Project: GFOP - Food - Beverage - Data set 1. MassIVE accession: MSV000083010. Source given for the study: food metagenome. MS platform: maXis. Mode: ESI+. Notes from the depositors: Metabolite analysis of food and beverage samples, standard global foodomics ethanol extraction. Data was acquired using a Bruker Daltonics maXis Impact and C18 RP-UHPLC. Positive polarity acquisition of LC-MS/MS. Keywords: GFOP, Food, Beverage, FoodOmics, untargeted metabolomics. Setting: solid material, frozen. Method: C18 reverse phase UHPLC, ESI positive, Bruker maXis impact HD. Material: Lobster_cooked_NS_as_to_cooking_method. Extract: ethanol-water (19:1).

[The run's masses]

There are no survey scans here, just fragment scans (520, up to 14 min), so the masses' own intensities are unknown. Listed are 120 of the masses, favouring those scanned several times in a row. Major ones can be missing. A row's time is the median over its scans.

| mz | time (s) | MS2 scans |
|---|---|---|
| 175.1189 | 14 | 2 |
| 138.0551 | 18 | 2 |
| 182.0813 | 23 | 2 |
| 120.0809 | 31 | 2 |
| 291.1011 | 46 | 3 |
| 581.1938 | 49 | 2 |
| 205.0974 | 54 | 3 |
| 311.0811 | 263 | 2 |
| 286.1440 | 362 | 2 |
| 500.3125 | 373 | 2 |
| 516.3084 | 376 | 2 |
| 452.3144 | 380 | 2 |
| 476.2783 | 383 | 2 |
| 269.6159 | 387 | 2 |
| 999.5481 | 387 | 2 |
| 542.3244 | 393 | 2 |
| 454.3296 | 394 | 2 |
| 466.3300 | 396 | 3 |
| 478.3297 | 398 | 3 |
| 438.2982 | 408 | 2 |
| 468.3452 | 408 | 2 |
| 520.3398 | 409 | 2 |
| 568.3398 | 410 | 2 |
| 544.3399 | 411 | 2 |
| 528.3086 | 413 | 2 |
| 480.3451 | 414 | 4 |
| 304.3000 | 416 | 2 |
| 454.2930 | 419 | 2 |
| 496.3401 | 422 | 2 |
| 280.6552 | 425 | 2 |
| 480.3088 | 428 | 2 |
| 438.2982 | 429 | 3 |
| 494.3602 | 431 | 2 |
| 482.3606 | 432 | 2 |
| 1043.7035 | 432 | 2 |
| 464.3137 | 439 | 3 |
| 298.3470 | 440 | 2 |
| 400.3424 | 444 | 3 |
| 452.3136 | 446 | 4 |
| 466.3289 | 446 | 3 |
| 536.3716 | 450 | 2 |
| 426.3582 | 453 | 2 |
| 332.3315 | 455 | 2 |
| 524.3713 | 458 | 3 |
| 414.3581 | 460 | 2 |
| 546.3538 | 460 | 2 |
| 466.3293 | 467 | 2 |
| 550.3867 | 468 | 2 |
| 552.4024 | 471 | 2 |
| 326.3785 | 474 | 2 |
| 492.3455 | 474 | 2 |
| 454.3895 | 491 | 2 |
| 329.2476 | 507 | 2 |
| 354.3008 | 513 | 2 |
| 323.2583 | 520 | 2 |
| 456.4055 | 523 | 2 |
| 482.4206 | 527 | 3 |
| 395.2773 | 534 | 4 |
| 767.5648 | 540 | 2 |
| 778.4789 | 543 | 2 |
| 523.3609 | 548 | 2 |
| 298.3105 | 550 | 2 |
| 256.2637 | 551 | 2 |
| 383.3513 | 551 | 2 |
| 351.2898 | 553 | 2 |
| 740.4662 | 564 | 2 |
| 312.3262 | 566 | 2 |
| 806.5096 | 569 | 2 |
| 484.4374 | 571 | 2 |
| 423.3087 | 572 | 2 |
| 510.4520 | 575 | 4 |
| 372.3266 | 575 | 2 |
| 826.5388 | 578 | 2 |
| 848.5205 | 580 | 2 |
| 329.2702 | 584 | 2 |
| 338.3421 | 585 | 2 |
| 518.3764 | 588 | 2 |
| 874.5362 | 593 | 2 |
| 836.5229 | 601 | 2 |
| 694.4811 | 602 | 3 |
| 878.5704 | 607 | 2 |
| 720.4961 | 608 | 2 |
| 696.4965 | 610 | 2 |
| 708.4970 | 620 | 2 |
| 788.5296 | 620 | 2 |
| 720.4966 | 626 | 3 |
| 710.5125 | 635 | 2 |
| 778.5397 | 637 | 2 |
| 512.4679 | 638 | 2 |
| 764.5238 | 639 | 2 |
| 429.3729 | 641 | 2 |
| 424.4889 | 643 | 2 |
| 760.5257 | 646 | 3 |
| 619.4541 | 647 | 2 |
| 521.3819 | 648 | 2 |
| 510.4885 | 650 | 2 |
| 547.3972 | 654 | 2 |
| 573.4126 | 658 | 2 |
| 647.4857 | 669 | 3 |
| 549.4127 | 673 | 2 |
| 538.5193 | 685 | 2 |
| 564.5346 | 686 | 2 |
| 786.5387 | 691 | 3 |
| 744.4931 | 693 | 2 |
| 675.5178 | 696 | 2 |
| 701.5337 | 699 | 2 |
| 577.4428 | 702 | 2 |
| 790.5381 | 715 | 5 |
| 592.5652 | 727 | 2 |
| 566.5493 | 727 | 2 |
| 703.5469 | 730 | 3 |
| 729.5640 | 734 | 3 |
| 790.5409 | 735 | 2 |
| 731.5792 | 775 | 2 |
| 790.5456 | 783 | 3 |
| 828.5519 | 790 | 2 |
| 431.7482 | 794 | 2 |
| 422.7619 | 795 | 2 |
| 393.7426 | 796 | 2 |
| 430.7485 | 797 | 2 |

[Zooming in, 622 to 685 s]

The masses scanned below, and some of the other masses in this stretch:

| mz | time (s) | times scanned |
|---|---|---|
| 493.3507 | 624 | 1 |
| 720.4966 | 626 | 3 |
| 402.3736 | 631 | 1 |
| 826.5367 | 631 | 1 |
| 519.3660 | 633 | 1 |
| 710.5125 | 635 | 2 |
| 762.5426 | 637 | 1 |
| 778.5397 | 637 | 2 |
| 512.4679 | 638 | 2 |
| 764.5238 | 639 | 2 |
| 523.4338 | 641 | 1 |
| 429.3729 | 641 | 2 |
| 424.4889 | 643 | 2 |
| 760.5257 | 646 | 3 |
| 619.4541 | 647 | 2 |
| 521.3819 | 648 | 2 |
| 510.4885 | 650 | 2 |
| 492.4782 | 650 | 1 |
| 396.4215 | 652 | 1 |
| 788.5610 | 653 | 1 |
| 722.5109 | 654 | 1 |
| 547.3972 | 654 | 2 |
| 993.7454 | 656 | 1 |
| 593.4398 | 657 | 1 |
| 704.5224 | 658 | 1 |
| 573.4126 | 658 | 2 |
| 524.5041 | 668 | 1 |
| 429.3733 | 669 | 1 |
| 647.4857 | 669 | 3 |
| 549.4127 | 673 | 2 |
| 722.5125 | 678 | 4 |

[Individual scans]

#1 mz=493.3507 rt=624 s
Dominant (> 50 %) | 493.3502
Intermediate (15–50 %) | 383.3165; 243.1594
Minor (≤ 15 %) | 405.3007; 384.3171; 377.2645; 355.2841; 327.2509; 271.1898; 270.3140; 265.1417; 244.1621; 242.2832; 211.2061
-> Assigned ions: 405.3007 C25H41O4+, 383.3165 C23H43O4+, 355.2841 C21H39O4+, 327.2509 C17H36NaO4+, 265.1417 C13H22NaO4+, 243.1594 C13H23O4+. Tentative composition C27H50NaO6+.

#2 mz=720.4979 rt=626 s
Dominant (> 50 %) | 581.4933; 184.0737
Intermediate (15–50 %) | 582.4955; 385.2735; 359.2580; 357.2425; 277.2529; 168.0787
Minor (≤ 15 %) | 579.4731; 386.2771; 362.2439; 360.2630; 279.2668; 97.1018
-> Peaks explained: 581.4933 C39H65O3+, 359.2580 C23H35O3+, 357.2425 C23H33O3+, 277.2529 C19H33O+. Tentative composition C41H71NO7P+. Estimated probability 0.79. Class: Glycerophospholipids.

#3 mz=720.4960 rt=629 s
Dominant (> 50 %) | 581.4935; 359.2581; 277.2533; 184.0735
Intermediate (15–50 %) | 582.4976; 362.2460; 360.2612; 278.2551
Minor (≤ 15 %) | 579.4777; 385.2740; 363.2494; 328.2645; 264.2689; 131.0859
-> Assigned product ions: 581.4935 C39H65O3+, 385.2740 C25H37O3+, 362.2460 C18H37NO4P+, 359.2581 C23H35O3+, 328.2645 C22H34NO+, 277.2533 C19H33O+. Ion formula C41H71NO7P+; adduct and structure open. Estimated probability 0.98. Class: Glycerophospholipids.

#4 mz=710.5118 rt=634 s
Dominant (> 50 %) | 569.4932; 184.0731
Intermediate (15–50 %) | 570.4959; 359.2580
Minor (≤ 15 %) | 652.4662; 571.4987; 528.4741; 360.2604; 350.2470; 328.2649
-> Ion formula C40H73NO7P+; adduct and structure open. Estimated probability 0.92. Class: Glycerophospholipids.

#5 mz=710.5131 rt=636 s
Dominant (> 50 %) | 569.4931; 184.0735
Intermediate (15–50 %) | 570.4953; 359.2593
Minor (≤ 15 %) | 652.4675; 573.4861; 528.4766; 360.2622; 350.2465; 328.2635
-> Ion formula C40H73NO7P+; adduct and structure open. Estimated probability 0.92. Class: Glycerophospholipids.

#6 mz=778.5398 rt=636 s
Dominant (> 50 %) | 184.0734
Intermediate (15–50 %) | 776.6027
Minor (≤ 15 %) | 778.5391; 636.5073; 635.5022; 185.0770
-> Lipid: PC 36:6 (C44H76NO8P, [M+H]+). Sum composition; the individual chains are not resolved.

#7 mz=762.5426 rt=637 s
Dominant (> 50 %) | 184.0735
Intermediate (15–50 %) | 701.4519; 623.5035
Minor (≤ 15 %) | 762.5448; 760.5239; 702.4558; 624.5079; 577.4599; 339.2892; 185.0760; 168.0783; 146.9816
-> Tentative composition C44H77NO7P+. A better scan would help confirm this. Estimated probability 0.67.

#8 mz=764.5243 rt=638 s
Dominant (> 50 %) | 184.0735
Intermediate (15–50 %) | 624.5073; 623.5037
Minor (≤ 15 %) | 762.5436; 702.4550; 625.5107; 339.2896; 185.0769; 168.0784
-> Ion formula C43H75NO8P+; adduct and structure open. Estimated probability 0.99.

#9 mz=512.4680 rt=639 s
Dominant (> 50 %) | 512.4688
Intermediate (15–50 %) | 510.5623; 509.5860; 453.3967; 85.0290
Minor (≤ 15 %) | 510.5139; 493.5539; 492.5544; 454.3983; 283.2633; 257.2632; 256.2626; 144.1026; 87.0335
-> Lipid: CAR 24:0 (C31H61NO4, [M+H]+).

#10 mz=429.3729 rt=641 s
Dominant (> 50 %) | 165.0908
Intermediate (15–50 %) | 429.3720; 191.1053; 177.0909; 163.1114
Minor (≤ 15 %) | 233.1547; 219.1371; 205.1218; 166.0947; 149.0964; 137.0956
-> Ion C29H49O2+, likely [M+H]+ of C29H48O2; structure open. Estimated probability 0.72. Class: Prenol lipids.

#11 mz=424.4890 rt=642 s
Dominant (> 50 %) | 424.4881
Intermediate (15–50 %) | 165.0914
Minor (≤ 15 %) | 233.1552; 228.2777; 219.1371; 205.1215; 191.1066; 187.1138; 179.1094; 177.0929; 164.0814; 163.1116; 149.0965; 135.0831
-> Fragments with one fitting formula: 165.0914 C10H13O2+, 149.0965 C10H13O+.

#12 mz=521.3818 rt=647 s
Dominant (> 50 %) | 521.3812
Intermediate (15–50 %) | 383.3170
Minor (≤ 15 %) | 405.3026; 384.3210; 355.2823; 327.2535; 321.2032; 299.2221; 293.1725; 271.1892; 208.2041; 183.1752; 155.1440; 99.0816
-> Peaks explained: 383.3170 C23H43O4+, 299.2221 C17H31O4+. Ion C29H54NaO6+, likely [M+Na]+ of C29H54O6; structure open. Estimated probability 0.97. Class: Glycerolipids.

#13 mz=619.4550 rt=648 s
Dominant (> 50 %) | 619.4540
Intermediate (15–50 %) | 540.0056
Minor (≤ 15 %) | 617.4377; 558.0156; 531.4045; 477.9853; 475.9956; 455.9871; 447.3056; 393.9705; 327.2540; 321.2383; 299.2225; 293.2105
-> Assigned ions: 327.2540 C19H35O4+, 299.2225 C17H31O4+. Tentative composition C35H64NaO7+.

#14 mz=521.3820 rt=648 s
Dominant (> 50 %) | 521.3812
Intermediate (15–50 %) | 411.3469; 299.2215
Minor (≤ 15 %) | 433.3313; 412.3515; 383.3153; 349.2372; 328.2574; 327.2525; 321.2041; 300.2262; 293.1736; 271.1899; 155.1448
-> Ion C29H54NaO6+, likely [M+Na]+ of C29H54O6; structure open. Estimated probability 0.96. Class: Glycerolipids.

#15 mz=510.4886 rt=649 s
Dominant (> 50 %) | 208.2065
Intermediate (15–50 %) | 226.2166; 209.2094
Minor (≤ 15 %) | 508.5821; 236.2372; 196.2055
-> Fragment formulas: 226.2166 C14H28NO+, 208.2065 C14H26N+. Probably Cer 32:1;O2, C32H63NO3, as [M+H]+. Estimated probability 0.75.

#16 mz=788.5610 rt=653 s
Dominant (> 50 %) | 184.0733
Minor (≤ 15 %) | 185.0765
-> Level 3: PC O-38:8 | C46H78NO7P | [M+H]+.

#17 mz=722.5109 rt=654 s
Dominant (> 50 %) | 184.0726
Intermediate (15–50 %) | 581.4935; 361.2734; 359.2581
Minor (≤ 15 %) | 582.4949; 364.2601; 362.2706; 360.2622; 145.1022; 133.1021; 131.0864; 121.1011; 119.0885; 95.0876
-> Tentative composition C41H73NO7P+. A better scan would help confirm this. Estimated probability 0.75.

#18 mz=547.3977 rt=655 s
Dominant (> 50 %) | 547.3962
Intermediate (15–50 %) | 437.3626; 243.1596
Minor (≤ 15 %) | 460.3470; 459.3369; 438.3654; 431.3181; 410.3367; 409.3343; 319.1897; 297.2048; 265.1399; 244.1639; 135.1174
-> Tentative composition C31H56NaO6+.

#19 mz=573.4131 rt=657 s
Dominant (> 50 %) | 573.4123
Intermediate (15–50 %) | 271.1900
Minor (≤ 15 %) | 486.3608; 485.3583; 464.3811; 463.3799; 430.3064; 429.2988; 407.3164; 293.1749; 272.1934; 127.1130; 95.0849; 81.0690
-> Fragment formulas: 463.3799 C29H51O4+, 429.2988 C25H42NaO4+, 407.3164 C25H43O4+, 293.1749 C17H25O4+, 271.1900 C15H27O4+, 95.0849 C7H11+. Tentative composition C33H58NaO6+.

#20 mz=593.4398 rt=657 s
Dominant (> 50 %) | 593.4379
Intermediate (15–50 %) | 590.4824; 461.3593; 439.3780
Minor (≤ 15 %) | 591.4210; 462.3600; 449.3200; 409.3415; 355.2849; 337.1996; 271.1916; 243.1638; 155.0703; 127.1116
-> Fragments with one fitting formula: 155.0703 C8H11O3+, 127.1116 C8H15O+.

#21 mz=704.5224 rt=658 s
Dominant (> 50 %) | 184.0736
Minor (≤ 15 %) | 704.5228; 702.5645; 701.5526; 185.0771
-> [M+H]+ of PC 30:1, C38H74NO8P (rule-based lipid annotation). Sum composition; the individual chains are not resolved.

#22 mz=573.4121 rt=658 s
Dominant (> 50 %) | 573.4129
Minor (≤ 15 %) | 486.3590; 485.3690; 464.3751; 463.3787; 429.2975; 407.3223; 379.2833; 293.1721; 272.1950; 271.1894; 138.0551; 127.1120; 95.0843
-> Fragments with one fitting formula: 138.0551 C7H8NO2+, 127.1120 C8H15O+.

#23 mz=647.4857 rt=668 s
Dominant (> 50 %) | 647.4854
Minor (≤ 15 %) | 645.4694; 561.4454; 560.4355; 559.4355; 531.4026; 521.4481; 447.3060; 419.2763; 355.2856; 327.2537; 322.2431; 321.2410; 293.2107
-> Tentative composition C37H68NaO7+. A better scan would help confirm this. Estimated probability 0.75.

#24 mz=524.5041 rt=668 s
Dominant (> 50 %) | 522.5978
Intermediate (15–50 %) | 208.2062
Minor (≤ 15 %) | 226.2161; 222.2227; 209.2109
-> Fragments: 226.2161 C14H28NO+, 222.2227 C15H28N+, 208.2062 C14H26N+. Ion formula C33H66NO3+; adduct and structure open. Much of the strong signal is not assigned to this ion.

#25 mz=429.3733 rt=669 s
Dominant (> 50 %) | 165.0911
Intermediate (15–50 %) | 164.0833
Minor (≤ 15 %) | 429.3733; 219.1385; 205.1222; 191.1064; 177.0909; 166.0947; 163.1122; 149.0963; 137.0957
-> Ion C29H49O2+, likely [M+H]+ of C29H48O2; structure open. Estimated probability 0.74. Class: Prenol lipids.

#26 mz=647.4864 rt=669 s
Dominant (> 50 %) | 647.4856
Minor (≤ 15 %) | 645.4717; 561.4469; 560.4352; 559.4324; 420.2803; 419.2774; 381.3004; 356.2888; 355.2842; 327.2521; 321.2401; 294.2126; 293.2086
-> Tentative composition C37H68NaO7+.

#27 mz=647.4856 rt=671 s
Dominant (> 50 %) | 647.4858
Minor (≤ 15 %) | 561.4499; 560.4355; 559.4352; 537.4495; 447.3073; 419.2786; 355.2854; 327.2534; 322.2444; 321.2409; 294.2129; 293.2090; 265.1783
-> Tentative composition C37H68NaO7+. A better scan would help confirm this. Estimated probability 0.75.

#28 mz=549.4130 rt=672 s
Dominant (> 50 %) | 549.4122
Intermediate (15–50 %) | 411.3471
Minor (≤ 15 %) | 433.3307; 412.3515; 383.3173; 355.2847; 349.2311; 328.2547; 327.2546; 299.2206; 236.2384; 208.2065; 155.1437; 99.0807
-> Assigned product ions: 411.3471 C25H47O4+, 327.2546 C19H35O4+. Tentative composition C31H58NaO6+.

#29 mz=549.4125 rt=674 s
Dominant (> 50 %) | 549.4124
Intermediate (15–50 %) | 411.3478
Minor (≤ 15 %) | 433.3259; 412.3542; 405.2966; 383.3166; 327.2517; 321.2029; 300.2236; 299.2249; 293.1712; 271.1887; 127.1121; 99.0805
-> Peaks explained: 411.3478 C25H47O4+, 383.3166 C23H43O4+, 327.2517 C17H36NaO4+, 271.1887 C13H28NaO4+, 127.1121 C8H15O+, 99.0805 C6H11O+. Tentative composition C31H58NaO6+.

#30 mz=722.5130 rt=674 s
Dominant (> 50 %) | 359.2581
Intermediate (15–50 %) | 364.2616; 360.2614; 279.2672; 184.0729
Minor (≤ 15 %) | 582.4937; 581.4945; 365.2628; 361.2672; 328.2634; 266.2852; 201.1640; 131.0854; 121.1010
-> Ion formula C41H73NO7P+; adduct and structure open. Estimated probability 1.00.

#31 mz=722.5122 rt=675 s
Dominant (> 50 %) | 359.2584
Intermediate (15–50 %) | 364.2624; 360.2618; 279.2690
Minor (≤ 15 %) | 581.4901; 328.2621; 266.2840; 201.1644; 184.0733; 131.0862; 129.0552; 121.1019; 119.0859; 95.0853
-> Fragments: 364.2624 C18H39NO4P+, 359.2584 C23H35O3+. Ion formula C41H73NO7P+; adduct and structure open. Estimated probability 1.00. Class: Glycerophospholipids.

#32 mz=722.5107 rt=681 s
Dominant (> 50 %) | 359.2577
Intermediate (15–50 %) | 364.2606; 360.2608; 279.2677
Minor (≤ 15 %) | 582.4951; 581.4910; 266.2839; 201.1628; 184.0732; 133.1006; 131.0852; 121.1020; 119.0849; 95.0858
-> Ion formula C41H73NO7P+; adduct and structure open. Estimated probability 1.00. Class: Glycerophospholipids.

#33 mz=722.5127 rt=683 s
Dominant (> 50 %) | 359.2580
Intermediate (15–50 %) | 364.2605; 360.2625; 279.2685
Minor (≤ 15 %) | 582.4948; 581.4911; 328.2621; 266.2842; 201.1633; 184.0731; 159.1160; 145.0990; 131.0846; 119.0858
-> Peaks explained: 364.2605 C18H39NO4P+, 359.2580 C23H35O3+, 279.2685 C19H35O+, 266.2842 C18H36N+, 201.1633 C15H21+, 119.0858 C9H11+. Ion formula C41H73NO7P+; adduct and structure open. Estimated probability 1.00. Class: Glycerophospholipids.

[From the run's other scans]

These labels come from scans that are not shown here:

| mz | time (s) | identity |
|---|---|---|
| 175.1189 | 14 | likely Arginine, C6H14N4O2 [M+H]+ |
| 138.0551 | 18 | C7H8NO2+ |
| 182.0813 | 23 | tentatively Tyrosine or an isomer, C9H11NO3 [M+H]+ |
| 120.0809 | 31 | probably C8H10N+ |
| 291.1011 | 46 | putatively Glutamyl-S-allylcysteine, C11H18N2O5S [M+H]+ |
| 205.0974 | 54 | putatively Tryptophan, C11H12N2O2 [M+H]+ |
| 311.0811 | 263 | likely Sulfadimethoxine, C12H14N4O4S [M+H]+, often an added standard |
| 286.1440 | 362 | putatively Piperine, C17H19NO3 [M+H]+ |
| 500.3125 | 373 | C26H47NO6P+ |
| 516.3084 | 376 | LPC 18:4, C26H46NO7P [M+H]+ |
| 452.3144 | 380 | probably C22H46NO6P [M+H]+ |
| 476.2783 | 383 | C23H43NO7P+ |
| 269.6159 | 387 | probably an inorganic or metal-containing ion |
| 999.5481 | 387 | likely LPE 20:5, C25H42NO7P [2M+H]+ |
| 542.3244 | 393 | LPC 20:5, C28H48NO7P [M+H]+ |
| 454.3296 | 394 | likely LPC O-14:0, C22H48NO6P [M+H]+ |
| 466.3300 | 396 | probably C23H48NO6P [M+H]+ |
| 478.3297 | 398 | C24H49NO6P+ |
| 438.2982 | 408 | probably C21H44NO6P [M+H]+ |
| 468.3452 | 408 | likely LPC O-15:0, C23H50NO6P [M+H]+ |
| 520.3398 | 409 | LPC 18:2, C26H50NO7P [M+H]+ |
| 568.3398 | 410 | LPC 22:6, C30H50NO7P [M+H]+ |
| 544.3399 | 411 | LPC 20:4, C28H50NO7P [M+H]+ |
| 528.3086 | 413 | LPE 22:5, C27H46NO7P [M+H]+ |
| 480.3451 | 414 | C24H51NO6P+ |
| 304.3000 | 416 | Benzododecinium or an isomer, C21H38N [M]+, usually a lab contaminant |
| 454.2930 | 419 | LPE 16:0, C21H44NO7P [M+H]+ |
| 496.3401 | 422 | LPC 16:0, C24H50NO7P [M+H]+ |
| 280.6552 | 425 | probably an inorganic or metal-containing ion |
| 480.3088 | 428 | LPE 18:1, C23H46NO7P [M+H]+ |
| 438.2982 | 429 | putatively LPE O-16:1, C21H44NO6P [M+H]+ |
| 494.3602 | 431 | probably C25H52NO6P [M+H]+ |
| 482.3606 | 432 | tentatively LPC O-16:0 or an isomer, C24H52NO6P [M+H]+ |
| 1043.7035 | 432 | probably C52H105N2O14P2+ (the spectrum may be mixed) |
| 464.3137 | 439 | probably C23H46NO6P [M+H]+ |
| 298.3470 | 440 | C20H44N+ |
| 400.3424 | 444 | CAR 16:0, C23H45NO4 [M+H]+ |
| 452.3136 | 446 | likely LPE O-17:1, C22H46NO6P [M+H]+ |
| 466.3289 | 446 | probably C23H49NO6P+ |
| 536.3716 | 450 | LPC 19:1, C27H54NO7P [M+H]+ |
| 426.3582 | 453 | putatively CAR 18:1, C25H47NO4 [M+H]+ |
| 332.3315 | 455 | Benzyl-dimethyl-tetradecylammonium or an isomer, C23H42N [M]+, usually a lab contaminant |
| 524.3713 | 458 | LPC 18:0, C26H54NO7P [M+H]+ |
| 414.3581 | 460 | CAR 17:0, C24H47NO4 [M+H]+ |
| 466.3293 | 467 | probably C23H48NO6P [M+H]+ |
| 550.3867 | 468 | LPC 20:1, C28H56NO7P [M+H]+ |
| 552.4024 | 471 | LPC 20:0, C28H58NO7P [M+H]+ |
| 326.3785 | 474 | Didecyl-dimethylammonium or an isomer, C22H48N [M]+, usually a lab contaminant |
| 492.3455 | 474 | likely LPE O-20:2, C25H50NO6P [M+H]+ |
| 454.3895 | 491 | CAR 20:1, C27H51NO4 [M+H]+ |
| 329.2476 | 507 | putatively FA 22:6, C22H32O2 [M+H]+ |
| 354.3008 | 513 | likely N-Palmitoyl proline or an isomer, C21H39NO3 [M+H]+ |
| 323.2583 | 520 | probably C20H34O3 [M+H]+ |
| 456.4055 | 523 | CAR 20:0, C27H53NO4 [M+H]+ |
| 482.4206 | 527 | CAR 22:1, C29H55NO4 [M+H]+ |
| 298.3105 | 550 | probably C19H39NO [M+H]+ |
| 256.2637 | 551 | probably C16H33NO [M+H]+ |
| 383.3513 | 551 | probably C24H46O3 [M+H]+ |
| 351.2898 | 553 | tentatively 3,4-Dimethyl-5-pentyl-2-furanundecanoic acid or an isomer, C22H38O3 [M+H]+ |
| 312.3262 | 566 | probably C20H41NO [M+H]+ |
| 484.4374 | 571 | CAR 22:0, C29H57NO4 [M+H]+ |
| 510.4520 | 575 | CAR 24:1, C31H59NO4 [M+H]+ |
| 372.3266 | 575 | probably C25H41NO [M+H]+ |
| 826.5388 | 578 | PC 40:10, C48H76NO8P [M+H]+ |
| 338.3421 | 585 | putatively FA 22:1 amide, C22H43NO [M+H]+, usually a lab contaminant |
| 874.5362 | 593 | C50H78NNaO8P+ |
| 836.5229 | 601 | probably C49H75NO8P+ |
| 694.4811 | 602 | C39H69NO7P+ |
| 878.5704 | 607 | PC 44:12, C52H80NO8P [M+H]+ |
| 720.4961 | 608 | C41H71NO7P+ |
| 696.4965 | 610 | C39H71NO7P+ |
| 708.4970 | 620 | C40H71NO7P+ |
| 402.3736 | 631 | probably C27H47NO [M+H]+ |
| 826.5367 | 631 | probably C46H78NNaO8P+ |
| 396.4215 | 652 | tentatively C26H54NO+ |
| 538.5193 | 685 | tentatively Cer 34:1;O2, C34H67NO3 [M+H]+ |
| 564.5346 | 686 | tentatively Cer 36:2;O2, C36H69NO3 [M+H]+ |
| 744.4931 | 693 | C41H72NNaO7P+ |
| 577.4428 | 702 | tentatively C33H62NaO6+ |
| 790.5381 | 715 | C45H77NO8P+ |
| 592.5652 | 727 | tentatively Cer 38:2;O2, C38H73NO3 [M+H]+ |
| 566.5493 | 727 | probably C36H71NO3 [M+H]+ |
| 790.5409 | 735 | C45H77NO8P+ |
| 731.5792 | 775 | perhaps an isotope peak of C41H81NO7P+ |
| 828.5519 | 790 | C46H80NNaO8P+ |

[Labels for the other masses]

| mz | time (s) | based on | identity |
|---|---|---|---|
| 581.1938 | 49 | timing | probably [2M+H]+ of the molecule that gives 291.1011 (putatively Glutamyl-S-allylcysteine) |
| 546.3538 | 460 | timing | probably [M+Na]+ of the molecule that gives 524.3713 (LPC 18:0) |
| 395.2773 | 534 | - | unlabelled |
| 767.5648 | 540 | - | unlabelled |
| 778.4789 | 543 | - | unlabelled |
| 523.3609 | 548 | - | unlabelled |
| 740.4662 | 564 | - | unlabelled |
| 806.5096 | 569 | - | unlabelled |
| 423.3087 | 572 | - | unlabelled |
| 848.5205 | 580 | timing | probably [M+Na]+ of the molecule that gives 826.5388 (PC 40:10) |
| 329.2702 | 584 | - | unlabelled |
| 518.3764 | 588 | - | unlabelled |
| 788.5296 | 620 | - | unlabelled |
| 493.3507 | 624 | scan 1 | tentatively C27H50NaO6+ |
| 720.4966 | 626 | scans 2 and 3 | tentatively C41H71NO7P+ |
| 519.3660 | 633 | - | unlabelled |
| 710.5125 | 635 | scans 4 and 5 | C40H73NO7P+ |
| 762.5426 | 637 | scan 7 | tentatively C44H77NO7P+ |
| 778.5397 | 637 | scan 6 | PC 36:6, C44H76NO8P [M+H]+ |
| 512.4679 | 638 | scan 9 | CAR 24:0, C31H61NO4 [M+H]+ |
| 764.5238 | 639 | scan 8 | C43H75NO8P+ |
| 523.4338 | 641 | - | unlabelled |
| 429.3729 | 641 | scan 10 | probably C29H48O2 [M+H]+ |
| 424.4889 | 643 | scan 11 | unlabelled |
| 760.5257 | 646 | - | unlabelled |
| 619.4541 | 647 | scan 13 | tentatively C35H64NaO7+ |
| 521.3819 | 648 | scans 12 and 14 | probably C29H54O6 [M+Na]+ |
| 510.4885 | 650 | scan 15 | likely Cer 32:1;O2, C32H63NO3 [M+H]+ |
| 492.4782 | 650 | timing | probably [M+H-H2O]+ of the molecule that gives 510.4885 (likely Cer 32:1;O2) |
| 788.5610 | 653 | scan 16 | PC O-38:8, C46H78NO7P [M+H]+ |
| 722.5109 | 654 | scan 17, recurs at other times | tentatively C41H73NO7P+ (perhaps background, or a peak's tail) |
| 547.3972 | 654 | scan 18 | tentatively C31H56NaO6+ |
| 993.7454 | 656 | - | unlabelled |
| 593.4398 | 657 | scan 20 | unlabelled |
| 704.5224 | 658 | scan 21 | PC 30:1, C38H74NO8P [M+H]+ |
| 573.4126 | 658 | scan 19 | tentatively C33H58NaO6+ |
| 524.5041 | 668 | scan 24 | probably C33H66NO3+ (the spectrum may be mixed) |
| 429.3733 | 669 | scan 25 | probably C29H48O2 [M+H]+ |
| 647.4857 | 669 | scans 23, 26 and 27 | tentatively C37H68NaO7+ |
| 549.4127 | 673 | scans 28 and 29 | tentatively C31H58NaO6+ |
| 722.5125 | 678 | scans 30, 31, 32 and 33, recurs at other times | C41H73NO7P+ (perhaps background, or a peak's tail) |
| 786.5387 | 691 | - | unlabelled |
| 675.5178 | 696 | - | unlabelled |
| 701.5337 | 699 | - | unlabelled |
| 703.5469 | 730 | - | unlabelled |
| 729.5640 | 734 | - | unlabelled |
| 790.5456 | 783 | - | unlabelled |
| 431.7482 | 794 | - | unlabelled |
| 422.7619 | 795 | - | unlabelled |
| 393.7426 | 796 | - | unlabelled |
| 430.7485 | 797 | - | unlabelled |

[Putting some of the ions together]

- At 46 s, 2 masses probably come from one molecule, putatively Glutamyl-S-allylcysteine (C11H18N2O5S): 291.1011 [M+H]+ and 581.1938 [2M+H]+.
- At 458 s, 2 masses probably come from one molecule, LPC 18:0 (C26H54NO7P): 524.3713 [M+H]+ and 546.3538 [M+Na]+.
- At 578 s, 2 masses probably come from one molecule, PC 40:10 (C48H76NO8P): 826.5388 [M+H]+ and 848.5205 [M+Na]+.
- At 650 s, 2 masses probably come from one molecule, likely Cer 32:1;O2 (C32H63NO3): 510.4885 [M+H]+ and 492.4782 [M+H-H2O]+.